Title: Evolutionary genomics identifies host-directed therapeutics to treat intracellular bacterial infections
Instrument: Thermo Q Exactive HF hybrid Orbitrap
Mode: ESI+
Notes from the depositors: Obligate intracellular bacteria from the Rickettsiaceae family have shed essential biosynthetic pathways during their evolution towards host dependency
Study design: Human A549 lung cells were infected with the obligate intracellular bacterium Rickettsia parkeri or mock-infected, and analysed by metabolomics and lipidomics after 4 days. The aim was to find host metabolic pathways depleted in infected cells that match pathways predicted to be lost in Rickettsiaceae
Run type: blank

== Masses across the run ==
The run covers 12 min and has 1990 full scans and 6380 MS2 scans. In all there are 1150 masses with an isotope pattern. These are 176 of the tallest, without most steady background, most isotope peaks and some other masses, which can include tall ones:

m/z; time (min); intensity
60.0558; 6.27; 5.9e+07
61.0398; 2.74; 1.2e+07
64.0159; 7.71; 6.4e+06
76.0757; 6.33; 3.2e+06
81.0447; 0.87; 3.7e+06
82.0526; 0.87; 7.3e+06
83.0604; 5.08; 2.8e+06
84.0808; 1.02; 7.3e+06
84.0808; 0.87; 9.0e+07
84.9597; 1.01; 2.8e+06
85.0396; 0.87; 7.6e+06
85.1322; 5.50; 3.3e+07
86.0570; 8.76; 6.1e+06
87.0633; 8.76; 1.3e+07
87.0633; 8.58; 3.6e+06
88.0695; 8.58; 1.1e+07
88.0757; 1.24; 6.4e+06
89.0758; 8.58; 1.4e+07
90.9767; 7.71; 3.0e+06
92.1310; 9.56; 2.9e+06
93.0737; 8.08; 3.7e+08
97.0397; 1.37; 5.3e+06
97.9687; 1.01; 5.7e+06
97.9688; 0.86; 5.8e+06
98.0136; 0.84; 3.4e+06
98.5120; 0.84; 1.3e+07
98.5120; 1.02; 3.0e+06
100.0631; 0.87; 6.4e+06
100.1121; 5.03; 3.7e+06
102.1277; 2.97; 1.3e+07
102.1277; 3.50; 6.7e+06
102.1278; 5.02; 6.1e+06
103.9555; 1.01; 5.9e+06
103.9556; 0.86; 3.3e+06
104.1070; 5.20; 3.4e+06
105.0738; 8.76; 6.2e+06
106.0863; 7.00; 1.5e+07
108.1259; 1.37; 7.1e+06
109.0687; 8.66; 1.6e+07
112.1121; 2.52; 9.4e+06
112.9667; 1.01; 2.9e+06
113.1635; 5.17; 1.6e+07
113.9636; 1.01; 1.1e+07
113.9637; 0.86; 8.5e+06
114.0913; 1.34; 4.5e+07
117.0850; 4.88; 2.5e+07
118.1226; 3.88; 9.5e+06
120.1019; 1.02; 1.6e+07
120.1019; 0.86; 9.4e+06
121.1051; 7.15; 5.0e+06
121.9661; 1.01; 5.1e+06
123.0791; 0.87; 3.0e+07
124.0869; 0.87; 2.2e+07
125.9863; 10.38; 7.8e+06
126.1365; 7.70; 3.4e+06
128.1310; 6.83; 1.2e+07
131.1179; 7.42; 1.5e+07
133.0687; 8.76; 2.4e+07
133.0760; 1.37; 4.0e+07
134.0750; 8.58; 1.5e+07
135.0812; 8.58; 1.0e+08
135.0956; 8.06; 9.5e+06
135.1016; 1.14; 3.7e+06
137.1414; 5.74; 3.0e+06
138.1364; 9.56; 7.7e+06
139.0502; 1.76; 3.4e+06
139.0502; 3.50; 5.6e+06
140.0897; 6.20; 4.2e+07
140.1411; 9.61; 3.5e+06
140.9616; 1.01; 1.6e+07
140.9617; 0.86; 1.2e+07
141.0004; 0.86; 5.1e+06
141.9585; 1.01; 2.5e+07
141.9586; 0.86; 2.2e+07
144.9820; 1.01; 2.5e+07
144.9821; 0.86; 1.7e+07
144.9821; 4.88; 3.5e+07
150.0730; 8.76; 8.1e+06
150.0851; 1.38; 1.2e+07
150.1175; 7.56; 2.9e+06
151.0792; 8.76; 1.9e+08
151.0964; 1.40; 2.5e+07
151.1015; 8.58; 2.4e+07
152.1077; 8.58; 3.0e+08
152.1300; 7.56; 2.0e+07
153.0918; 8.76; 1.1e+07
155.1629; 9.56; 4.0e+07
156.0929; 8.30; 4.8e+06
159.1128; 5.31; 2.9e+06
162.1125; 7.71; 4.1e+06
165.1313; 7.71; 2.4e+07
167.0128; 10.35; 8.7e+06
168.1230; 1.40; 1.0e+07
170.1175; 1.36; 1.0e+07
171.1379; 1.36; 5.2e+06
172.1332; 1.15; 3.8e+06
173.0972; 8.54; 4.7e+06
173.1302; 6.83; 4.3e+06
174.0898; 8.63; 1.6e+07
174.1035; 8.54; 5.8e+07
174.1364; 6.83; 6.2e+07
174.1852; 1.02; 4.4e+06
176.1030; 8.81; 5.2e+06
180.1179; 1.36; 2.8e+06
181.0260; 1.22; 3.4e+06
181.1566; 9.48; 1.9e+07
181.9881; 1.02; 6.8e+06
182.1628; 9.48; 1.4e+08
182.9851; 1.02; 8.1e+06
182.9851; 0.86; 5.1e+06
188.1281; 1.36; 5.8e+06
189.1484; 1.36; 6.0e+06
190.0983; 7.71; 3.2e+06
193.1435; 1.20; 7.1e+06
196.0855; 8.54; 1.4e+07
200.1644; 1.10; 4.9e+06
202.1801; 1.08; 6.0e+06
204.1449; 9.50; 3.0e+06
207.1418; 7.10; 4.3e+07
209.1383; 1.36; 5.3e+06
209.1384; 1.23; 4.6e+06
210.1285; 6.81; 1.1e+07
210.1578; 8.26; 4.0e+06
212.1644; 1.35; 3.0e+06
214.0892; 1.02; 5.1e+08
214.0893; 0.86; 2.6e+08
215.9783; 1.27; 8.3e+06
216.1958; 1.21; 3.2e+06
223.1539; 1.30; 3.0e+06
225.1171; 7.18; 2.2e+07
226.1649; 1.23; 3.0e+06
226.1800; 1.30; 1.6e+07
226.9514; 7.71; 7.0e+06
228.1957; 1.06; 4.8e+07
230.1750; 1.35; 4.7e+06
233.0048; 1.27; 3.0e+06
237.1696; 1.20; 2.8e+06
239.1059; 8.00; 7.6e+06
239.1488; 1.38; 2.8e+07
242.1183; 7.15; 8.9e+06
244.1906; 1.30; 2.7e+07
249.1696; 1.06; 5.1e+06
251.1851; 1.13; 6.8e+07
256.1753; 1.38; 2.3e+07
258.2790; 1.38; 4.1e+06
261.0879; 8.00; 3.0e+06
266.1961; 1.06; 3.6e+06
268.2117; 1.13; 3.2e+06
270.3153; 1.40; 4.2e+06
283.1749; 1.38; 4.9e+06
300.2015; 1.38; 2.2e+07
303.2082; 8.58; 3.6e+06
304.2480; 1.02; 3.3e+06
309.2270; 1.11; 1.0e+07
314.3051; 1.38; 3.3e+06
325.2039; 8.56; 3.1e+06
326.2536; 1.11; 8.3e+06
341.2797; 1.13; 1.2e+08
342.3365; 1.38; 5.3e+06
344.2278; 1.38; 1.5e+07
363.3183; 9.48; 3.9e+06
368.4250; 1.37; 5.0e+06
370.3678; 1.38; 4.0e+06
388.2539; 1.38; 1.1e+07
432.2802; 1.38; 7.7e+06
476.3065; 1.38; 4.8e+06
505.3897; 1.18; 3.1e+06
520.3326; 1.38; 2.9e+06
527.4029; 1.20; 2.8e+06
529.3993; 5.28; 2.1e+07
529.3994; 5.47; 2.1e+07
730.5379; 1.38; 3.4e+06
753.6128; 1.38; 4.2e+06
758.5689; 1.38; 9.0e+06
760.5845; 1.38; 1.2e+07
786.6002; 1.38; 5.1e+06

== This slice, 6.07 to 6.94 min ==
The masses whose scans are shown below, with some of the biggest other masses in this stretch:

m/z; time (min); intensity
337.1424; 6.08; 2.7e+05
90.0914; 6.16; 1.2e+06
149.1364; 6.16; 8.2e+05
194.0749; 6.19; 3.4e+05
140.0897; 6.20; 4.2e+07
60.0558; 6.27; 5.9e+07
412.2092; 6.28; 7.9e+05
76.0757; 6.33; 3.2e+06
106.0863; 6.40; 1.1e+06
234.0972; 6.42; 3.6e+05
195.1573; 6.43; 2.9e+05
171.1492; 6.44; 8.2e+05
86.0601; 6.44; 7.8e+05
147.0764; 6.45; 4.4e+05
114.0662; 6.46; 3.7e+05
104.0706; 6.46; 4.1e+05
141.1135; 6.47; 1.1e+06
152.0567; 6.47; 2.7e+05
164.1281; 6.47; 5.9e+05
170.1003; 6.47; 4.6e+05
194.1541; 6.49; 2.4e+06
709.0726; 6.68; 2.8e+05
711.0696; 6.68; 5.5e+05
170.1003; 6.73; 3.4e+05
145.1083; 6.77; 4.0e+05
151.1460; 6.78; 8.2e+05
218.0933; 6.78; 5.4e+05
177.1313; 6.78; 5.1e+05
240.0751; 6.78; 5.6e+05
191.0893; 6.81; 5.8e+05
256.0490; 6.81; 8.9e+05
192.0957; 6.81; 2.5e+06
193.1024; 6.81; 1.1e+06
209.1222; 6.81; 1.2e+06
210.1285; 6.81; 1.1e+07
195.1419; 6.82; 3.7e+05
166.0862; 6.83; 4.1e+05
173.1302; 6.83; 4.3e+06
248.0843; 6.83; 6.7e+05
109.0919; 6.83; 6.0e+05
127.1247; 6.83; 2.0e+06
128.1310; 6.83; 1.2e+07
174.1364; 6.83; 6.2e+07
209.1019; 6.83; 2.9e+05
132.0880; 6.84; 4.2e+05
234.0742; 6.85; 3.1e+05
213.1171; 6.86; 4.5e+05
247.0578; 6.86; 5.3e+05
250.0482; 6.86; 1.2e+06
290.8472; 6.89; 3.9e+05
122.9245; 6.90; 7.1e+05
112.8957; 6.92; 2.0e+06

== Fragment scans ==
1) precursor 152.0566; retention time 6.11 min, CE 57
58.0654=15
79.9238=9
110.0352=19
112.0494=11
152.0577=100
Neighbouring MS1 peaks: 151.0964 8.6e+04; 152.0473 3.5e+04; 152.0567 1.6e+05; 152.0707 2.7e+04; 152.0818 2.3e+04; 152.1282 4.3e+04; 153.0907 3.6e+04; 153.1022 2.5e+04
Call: Tentative composition C5H6N5O+.

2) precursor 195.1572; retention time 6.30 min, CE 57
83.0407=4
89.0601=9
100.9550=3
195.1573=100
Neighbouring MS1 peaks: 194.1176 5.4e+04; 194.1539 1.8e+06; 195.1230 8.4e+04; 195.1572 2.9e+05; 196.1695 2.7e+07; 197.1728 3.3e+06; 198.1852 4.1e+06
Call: The ion is C12H20NO+. What was isolated is the M+1 isotope of that ion.

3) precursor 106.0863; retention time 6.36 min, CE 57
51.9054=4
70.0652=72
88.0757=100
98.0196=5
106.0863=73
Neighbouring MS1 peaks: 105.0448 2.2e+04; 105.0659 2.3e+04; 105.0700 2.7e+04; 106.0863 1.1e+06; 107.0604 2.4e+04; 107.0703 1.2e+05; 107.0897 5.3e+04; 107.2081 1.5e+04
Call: The ion is C4H12NO2+. (p = 1.00).
Annotated peaks: m/z 106.0863 C4H12NO2+ (precursor); m/z 88.0757 C4H10NO+ (loss of H2O); m/z 70.0652 C4H8N+ (loss of 2 H2O)
Structure candidates for C4H11NO2 [M+H]+, most likely first: Diethanolamine, OCCNCCO, p=13%; 1-amino-2-methylpropane-1,2-diol, CC(C)(O)C(N)O, p=11%; 1-[hydroxy(methyl)amino]propan-2-ol, CC(O)CN(C)O, p=7%; 1-aminobutane-1,3-diol, CC(O)CC(N)O, p=6%; Threoninol, CC(O)C(N)CO, p=4%; none of these, p=59%

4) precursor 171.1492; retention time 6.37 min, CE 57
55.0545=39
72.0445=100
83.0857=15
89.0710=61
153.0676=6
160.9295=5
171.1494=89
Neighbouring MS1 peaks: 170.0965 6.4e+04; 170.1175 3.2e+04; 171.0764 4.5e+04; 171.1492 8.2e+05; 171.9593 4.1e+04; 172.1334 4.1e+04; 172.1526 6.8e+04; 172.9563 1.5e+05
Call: Likely formula C9H18N2O ([M+H]+, ion C9H19N2O+). (p = 0.89).
Annotated peaks: m/z 171.1494 C9H19N2O+ (precursor); m/z 89.0710 C3H9N2O+ (loss of C6H10); m/z 83.0857 C6H11+ (loss of C3H8N2O); m/z 72.0445 C3H6NO+ (loss of C6H13N); m/z 55.0545 C4H7+
Structure candidates for C9H18N2O [M+H]+, most likely first: 3-Cyclohexyl-1,1-dimethylurea, CN(C)C(=O)NC1CCCCC1, p=28%; none of these, p=72%

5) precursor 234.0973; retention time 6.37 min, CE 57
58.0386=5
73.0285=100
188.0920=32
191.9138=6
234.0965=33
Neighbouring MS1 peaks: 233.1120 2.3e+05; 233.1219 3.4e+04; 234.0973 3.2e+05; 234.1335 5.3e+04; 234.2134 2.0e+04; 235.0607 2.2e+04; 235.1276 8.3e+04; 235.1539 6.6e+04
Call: The ion is C9H16NO6+. (p = 0.98).
Annotated peaks: m/z 234.0965 C9H16NO6+ (precursor); m/z 188.0920 C8H14NO4+ (loss of CH2O2); m/z 73.0285 C3H5O2+

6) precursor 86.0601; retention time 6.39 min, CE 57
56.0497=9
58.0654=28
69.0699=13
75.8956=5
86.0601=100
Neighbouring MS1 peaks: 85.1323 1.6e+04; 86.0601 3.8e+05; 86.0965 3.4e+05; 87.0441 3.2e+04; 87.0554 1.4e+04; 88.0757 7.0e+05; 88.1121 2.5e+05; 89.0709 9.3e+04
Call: The ion is C4H8NO+. (p = 1.00).
Annotated peaks: m/z 86.0601 C4H8NO+ (precursor); m/z 58.0654 C3H8N+ (loss of CO); m/z 56.0497 C3H6N+ (loss of CH2O)

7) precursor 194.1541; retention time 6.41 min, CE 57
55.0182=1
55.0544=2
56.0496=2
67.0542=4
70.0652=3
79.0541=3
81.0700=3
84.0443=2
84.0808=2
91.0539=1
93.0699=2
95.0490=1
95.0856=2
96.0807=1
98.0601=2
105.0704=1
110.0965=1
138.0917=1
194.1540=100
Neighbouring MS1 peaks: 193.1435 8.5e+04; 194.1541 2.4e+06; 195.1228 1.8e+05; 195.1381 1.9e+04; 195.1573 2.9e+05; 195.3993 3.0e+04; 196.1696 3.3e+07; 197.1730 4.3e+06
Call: Likely formula C12H19NO ([M+H]+, ion C12H20NO+). (p = 0.86).
Annotated peaks: m/z 194.1540 C12H20NO+ (precursor); m/z 138.0917 C8H12NO+ (loss of C4H8); m/z 110.0965 C7H12N+ (loss of C5H8O); m/z 105.0704 C8H9+ (loss of C4H11NO); m/z 98.0601 C5H8NO+ (loss of C7H12); m/z 96.0807 C6H10N+ (loss of C6H10O); m/z 95.0856 C7H11+ (loss of C5H9NO); m/z 95.0490 C6H7O+ (loss of C6H13N); m/z 93.0699 C7H9+; m/z 91.0539 C7H7+; m/z 84.0808 C5H10N+; m/z 84.0443 C4H6NO+; m/z 81.0700 C6H9+; m/z 79.0541 C6H7+; m/z 70.0652 C4H8N+; m/z 67.0542 C5H7+; m/z 56.0496 C3H6N+; m/z 55.0544 C4H7+; m/z 55.0182 C3H3O+
Structure candidates for C12H19NO [M+H]+, most likely first: 1-azatricyclo[7.3.1.05,13]tridecan-2-one, O=C1CCC2CCCC3CCCN1C32, p=15%; 4-methyl-9-azatricyclo[7.3.0.03,5]dodecan-8-one, CC1C2CCC(=O)N3CCCC3CC12, p=6%; C=CCC1CCCC(=O)N2CCCC12, p=5%; none of these, p=74%

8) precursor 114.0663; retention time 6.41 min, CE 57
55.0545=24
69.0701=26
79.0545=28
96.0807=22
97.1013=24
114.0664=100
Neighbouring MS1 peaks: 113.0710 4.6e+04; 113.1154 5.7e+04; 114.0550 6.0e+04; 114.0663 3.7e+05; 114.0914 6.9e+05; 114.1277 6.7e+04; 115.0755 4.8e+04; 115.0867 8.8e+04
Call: Tentative composition C4H8N3O+. The spectrum may be mixed.

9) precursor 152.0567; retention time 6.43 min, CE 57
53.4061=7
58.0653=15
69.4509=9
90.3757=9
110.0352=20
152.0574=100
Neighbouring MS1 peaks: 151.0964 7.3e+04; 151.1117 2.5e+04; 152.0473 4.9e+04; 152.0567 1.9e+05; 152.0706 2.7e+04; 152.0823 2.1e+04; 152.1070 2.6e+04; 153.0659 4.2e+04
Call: The ion is C5H6N5O+. This scan alone may not settle the call.

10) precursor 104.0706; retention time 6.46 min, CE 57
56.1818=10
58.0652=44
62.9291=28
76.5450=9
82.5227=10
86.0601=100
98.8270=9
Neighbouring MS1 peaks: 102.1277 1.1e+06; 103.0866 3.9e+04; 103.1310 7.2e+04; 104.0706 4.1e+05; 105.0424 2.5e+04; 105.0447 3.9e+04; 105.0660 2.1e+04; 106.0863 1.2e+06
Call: Likely formula C4H9NO2 ([M+H]+, ion C4H10NO2+). (p = 0.84).
Annotated peaks: m/z 86.0601 C4H8NO+ (loss of H2O); m/z 58.0652 C3H8N+ (loss of CH2O2)
Structure candidates for C4H9NO2 [M+H]+, most likely first: 3-aminoisobutanoic acid, CC(CN)C(=O)O, p=26%; Planothiocin A, CC(O)C(N)C=O, p=6%; 3-amino-2-hydroxybutanal, CC(N)C(O)C=O, p=4%; none of these, p=64%

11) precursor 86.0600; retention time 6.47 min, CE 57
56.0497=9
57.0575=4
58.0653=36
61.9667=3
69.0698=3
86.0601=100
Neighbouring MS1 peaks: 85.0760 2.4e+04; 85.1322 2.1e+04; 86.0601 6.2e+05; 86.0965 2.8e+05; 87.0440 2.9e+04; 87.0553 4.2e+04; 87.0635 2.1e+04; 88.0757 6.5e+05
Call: The ion is C4H8NO+. (p = 1.00).
Annotated peaks: m/z 86.0601 C4H8NO+ (precursor); m/z 58.0653 C3H8N+ (loss of CO); m/z 56.0497 C3H6N+ (loss of CH2O)

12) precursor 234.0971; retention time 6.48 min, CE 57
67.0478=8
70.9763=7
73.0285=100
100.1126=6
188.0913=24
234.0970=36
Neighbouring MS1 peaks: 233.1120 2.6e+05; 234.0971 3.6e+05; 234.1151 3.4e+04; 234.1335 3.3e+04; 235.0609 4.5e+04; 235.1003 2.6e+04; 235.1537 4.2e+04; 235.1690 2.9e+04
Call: The ion is C9H16NO6+. (p = 0.94).
Annotated peaks: m/z 234.0970 C9H16NO6+ (precursor); m/z 188.0913 C8H14NO4+ (loss of CH2O2); m/z 100.1126 C6H14N+; m/z 73.0285 C3H5O2+

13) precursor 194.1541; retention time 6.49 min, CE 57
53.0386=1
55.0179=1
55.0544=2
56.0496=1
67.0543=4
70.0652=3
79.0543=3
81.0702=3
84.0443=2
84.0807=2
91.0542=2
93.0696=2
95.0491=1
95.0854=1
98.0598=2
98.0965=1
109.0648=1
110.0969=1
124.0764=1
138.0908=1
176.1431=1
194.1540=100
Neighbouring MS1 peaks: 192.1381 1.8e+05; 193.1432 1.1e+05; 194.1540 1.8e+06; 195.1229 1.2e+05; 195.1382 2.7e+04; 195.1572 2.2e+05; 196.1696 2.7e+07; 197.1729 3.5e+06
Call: Likely formula C12H19NO ([M+H]+, ion C12H20NO+). (p = 0.86).
Annotated peaks: m/z 194.1540 C12H20NO+ (precursor); m/z 176.1431 C12H18N+ (loss of H2O); m/z 138.0908 C8H12NO+ (loss of C4H8); m/z 124.0764 C7H10NO+ (loss of C5H10); m/z 110.0969 C7H12N+ (loss of C5H8O); m/z 109.0648 C7H9O+ (loss of C5H11N); m/z 98.0965 C6H12N+ (loss of C6H8O); m/z 98.0598 C5H8NO+ (loss of C7H12); m/z 95.0854 C7H11+ (loss of C5H9NO); m/z 95.0491 C6H7O+ (loss of C6H13N); m/z 93.0696 C7H9+; m/z 91.0542 C7H7+; m/z 84.0807 C5H10N+; m/z 84.0443 C4H6NO+; m/z 81.0702 C6H9+; m/z 79.0543 C6H7+; m/z 70.0652 C4H8N+; m/z 67.0543 C5H7+; m/z 56.0496 C3H6N+; m/z 55.0544 C4H7+; m/z 55.0179 C3H3O+; m/z 53.0386 C4H5+
Structure candidates for C12H19NO [M+H]+, most likely first: 1-azatricyclo[7.3.1.05,13]tridecan-2-one, O=C1CCC2CCCC3CCCN1C32, p=15%; 4-methyl-9-azatricyclo[7.3.0.03,5]dodecan-8-one, CC1C2CCC(=O)N3CCCC3CC12, p=6%; C=CCC1CCCC(=O)N2CCCC12, p=5%; none of these, p=74%

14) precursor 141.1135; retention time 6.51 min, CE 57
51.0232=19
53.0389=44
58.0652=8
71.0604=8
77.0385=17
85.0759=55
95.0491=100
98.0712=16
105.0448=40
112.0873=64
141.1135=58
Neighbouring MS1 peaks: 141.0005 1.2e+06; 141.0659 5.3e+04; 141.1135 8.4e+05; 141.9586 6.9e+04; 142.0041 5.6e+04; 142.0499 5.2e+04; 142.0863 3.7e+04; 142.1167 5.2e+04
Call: [M+H]+ of C6H12N4; best candidate, uncertain: Methenamine, C1N2CN3CN1CN(C2)C3. (p = 0.62) Likely class: Diazinanes. The spectrum may be mixed.
Annotated peaks: m/z 141.1135 C6H13N4+ (precursor); m/z 112.0873 C5H10N3+ (loss of CH3N); m/z 98.0712 C4H8N3+ (loss of C2H5N); m/z 85.0759 C4H9N2+ (loss of C2H4N2); m/z 71.0604 C3H7N2+ (loss of C3H6N2); m/z 58.0652 C3H8N+ (loss of C3H5N3); m/z 53.0389 C4H5+ (loss of C2H8N4); m/z 51.0232 C4H3+ (loss of C2H10N4)
Structure candidates for C6H12N4 [M+H]+, most likely first: Methenamine, C1N2CN3CN1CN(C2)C3, p=62%; 1,3,5,7-tetrazatricyclo[5.1.1.13,5]decane, C1N2CN1CN1CN(C1)C2, p=16%; 1,2,3,4,5,6,7,8-octahydropyrazino[2,3-b]pyrazine, C1CNC2=C(N1)NCCN2, p=4%; none of these, p=18%

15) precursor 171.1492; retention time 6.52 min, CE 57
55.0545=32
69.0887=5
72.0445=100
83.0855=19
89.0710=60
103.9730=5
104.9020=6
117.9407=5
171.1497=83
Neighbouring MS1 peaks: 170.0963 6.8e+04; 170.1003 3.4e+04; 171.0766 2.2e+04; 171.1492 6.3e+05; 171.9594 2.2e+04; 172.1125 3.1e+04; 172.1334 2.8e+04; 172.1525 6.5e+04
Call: Likely formula C9H18N2O ([M+H]+, ion C9H19N2O+). (p = 0.88).
Annotated peaks: m/z 171.1497 C9H19N2O+ (precursor); m/z 89.0710 C3H9N2O+ (loss of C6H10); m/z 83.0855 C6H11+ (loss of C3H8N2O); m/z 72.0445 C3H6NO+ (loss of C6H13N); m/z 55.0545 C4H7+
Structure candidates for C9H18N2O [M+H]+, most likely first: 3-Cyclohexyl-1,1-dimethylurea, CN(C)C(=O)NC1CCCCC1, p=27%; none of these, p=73%

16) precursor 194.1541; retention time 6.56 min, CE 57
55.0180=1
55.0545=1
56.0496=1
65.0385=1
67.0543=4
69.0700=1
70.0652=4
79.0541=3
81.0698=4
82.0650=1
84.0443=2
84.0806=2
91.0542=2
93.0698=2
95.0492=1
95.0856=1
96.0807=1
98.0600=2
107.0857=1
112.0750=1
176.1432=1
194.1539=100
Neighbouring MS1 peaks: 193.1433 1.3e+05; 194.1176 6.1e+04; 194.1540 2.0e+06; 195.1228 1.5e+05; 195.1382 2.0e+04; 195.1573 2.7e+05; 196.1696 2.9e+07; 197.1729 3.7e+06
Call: Likely formula C12H19NO ([M+H]+, ion C12H20NO+). (p = 0.86).
Annotated peaks: m/z 194.1539 C12H20NO+ (precursor); m/z 176.1432 C12H18N+ (loss of H2O); m/z 112.0750 C6H10NO+ (loss of C6H10); m/z 107.0857 C8H11+ (loss of C4H9NO); m/z 98.0600 C5H8NO+ (loss of C7H12); m/z 96.0807 C6H10N+ (loss of C6H10O); m/z 95.0856 C7H11+ (loss of C5H9NO); m/z 95.0492 C6H7O+ (loss of C6H13N); m/z 93.0698 C7H9+; m/z 91.0542 C7H7+; m/z 84.0806 C5H10N+; m/z 84.0443 C4H6NO+; m/z 82.0650 C5H8N+; m/z 81.0698 C6H9+; m/z 79.0541 C6H7+; m/z 70.0652 C4H8N+; m/z 69.0700 C5H9+; m/z 67.0543 C5H7+; m/z 65.0385 C5H5+; m/z 56.0496 C3H6N+; m/z 55.0545 C4H7+; m/z 55.0180 C3H3O+
Structure candidates for C12H19NO [M+H]+, most likely first: 1-azatricyclo[7.3.1.05,13]tridecan-2-one, O=C1CCC2CCCC3CCCN1C32, p=15%; 4-methyl-9-azatricyclo[7.3.0.03,5]dodecan-8-one, CC1C2CCC(=O)N3CCCC3CC12, p=6%; C=CCC1CCCC(=O)N2CCCC12, p=5%; none of these, p=74%

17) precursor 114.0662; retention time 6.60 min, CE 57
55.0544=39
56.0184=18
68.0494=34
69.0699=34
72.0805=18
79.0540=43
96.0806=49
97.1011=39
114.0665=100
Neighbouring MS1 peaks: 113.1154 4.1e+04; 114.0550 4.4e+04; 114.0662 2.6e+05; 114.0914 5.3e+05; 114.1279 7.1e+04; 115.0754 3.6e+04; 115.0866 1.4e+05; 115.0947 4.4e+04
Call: Tentative composition C4H8N3O+. The spectrum may be mixed.

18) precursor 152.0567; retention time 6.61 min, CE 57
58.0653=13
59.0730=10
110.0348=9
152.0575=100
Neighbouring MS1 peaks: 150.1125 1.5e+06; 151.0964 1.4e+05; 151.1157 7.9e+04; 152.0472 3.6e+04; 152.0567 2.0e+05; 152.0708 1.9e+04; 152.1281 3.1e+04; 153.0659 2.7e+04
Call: The ion is C5H6N5O+. This scan alone may not settle the call.

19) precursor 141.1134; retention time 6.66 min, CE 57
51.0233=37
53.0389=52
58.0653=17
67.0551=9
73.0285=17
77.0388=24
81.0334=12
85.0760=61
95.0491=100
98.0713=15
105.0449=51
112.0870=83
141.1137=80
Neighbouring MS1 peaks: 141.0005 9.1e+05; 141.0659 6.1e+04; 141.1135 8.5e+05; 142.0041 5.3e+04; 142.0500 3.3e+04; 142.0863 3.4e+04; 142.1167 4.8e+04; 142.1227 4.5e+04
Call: [M+H]+ of C6H12N4; best candidate, uncertain: Methenamine, C1N2CN3CN1CN(C2)C3. (p = 0.61) Likely class: Diazinanes. The spectrum may be mixed.
Annotated peaks: m/z 141.1137 C6H13N4+ (precursor); m/z 112.0870 C5H10N3+ (loss of CH3N); m/z 98.0713 C4H8N3+ (loss of C2H5N); m/z 85.0760 C4H9N2+ (loss of C2H4N2); m/z 58.0653 C3H8N+ (loss of C3H5N3); m/z 53.0389 C4H5+ (loss of C2H8N4); m/z 51.0233 C4H3+ (loss of C2H10N4)
Structure candidates for C6H12N4 [M+H]+, most likely first: Methenamine, C1N2CN3CN1CN(C2)C3, p=61%; 1,3,5,7-tetrazatricyclo[5.1.1.13,5]decane, C1N2CN1CN1CN(C1)C2, p=16%; 1,2,3,4,5,6,7,8-octahydropyrazino[2,3-b]pyrazine, C1CNC2=C(N1)NCCN2, p=4%; none of these, p=19%

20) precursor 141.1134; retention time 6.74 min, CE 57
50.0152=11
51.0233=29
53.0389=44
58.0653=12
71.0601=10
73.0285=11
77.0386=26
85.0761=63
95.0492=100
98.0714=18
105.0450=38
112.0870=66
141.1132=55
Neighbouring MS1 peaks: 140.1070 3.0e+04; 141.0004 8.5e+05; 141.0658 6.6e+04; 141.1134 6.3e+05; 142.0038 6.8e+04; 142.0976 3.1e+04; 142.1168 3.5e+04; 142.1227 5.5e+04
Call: [M+H]+ of C6H12N4; best candidate, uncertain: Methenamine, C1N2CN3CN1CN(C2)C3. (p = 0.61) Likely class: Diazinanes. The spectrum may be mixed.
Annotated peaks: m/z 141.1132 C6H13N4+ (precursor); m/z 112.0870 C5H10N3+ (loss of CH3N); m/z 98.0714 C4H8N3+ (loss of C2H5N); m/z 85.0761 C4H9N2+ (loss of C2H4N2); m/z 71.0601 C3H7N2+ (loss of C3H6N2); m/z 58.0653 C3H8N+ (loss of C3H5N3); m/z 53.0389 C4H5+ (loss of C2H8N4); m/z 51.0233 C4H3+ (loss of C2H10N4); m/z 50.0152 C4H2+•
Structure candidates for C6H12N4 [M+H]+, most likely first: Methenamine, C1N2CN3CN1CN(C2)C3, p=61%; 1,3,5,7-tetrazatricyclo[5.1.1.13,5]decane, C1N2CN1CN1CN(C1)C2, p=16%; 1,2,3,4,5,6,7,8-octahydropyrazino[2,3-b]pyrazine, C1CNC2=C(N1)NCCN2, p=4%; none of these, p=19%

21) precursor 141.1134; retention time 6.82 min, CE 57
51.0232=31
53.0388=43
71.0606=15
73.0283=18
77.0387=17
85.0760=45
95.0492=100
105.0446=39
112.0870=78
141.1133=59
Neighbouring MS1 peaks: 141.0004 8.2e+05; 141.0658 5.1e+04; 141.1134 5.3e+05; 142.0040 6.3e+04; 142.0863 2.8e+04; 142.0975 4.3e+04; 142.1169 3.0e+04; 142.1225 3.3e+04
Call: [M+H]+ of C6H12N4; best candidate, uncertain: Methenamine, C1N2CN3CN1CN(C2)C3. (p = 0.60) Likely class: Diazinanes. The spectrum may be mixed.
Annotated peaks: m/z 141.1133 C6H13N4+ (precursor); m/z 112.0870 C5H10N3+ (loss of CH3N); m/z 85.0760 C4H9N2+ (loss of C2H4N2); m/z 71.0606 C3H7N2+ (loss of C3H6N2); m/z 53.0388 C4H5+ (loss of C2H8N4); m/z 51.0232 C4H3+ (loss of C2H10N4)
Structure candidates for C6H12N4 [M+H]+, most likely first: Methenamine, C1N2CN3CN1CN(C2)C3, p=60%; 1,3,5,7-tetrazatricyclo[5.1.1.13,5]decane, C1N2CN1CN1CN(C1)C2, p=16%; 1,2,3,4,5,6,7,8-octahydropyrazino[2,3-b]pyrazine, C1CNC2=C(N1)NCCN2, p=4%; none of these, p=20%

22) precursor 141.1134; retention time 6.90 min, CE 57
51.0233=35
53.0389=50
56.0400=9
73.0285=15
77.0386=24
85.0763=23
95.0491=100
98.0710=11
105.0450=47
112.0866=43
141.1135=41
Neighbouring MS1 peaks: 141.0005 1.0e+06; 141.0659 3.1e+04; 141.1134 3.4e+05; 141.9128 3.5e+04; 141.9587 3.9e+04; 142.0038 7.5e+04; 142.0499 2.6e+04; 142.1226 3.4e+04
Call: The ion is C6H13N4+. The spectrum may be mixed.

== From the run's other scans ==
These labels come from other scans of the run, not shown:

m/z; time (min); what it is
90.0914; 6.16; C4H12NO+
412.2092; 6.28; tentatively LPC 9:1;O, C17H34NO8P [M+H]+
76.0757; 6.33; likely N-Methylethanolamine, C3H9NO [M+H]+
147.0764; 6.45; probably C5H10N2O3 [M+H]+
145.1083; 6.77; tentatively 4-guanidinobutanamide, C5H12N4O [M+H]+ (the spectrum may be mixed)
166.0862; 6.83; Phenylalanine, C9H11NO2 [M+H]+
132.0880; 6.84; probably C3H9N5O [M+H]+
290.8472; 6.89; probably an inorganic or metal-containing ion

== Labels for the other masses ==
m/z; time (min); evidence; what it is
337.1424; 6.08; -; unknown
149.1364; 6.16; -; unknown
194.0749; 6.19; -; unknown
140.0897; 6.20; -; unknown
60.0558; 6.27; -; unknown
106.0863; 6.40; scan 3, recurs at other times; C4H12NO2+ (perhaps background, or a peak's tail)
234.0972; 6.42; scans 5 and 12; C9H16NO6+
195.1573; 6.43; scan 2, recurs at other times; perhaps an isotope peak of C12H20NO+ (perhaps background, or a peak's tail)
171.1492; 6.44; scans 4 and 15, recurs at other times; probably C9H18N2O [M+H]+ (perhaps background, or a peak's tail)
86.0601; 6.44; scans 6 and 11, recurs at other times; C4H8NO+ (perhaps background, or a peak's tail)
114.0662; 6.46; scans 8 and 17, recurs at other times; tentatively C4H8N3O+ (the spectrum may be mixed) (perhaps background, or a peak's tail)
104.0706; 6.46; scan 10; probably C4H9NO2 [M+H]+
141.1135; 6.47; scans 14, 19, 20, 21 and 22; tentatively Methenamine, C6H12N4 [M+H]+ (the spectrum may be mixed), usually a lab contaminant
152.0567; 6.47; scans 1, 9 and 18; tentatively C5H6N5O+
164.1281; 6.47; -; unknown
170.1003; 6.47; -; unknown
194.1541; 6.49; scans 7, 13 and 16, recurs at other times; probably C12H19NO [M+H]+ (perhaps background, or a peak's tail)
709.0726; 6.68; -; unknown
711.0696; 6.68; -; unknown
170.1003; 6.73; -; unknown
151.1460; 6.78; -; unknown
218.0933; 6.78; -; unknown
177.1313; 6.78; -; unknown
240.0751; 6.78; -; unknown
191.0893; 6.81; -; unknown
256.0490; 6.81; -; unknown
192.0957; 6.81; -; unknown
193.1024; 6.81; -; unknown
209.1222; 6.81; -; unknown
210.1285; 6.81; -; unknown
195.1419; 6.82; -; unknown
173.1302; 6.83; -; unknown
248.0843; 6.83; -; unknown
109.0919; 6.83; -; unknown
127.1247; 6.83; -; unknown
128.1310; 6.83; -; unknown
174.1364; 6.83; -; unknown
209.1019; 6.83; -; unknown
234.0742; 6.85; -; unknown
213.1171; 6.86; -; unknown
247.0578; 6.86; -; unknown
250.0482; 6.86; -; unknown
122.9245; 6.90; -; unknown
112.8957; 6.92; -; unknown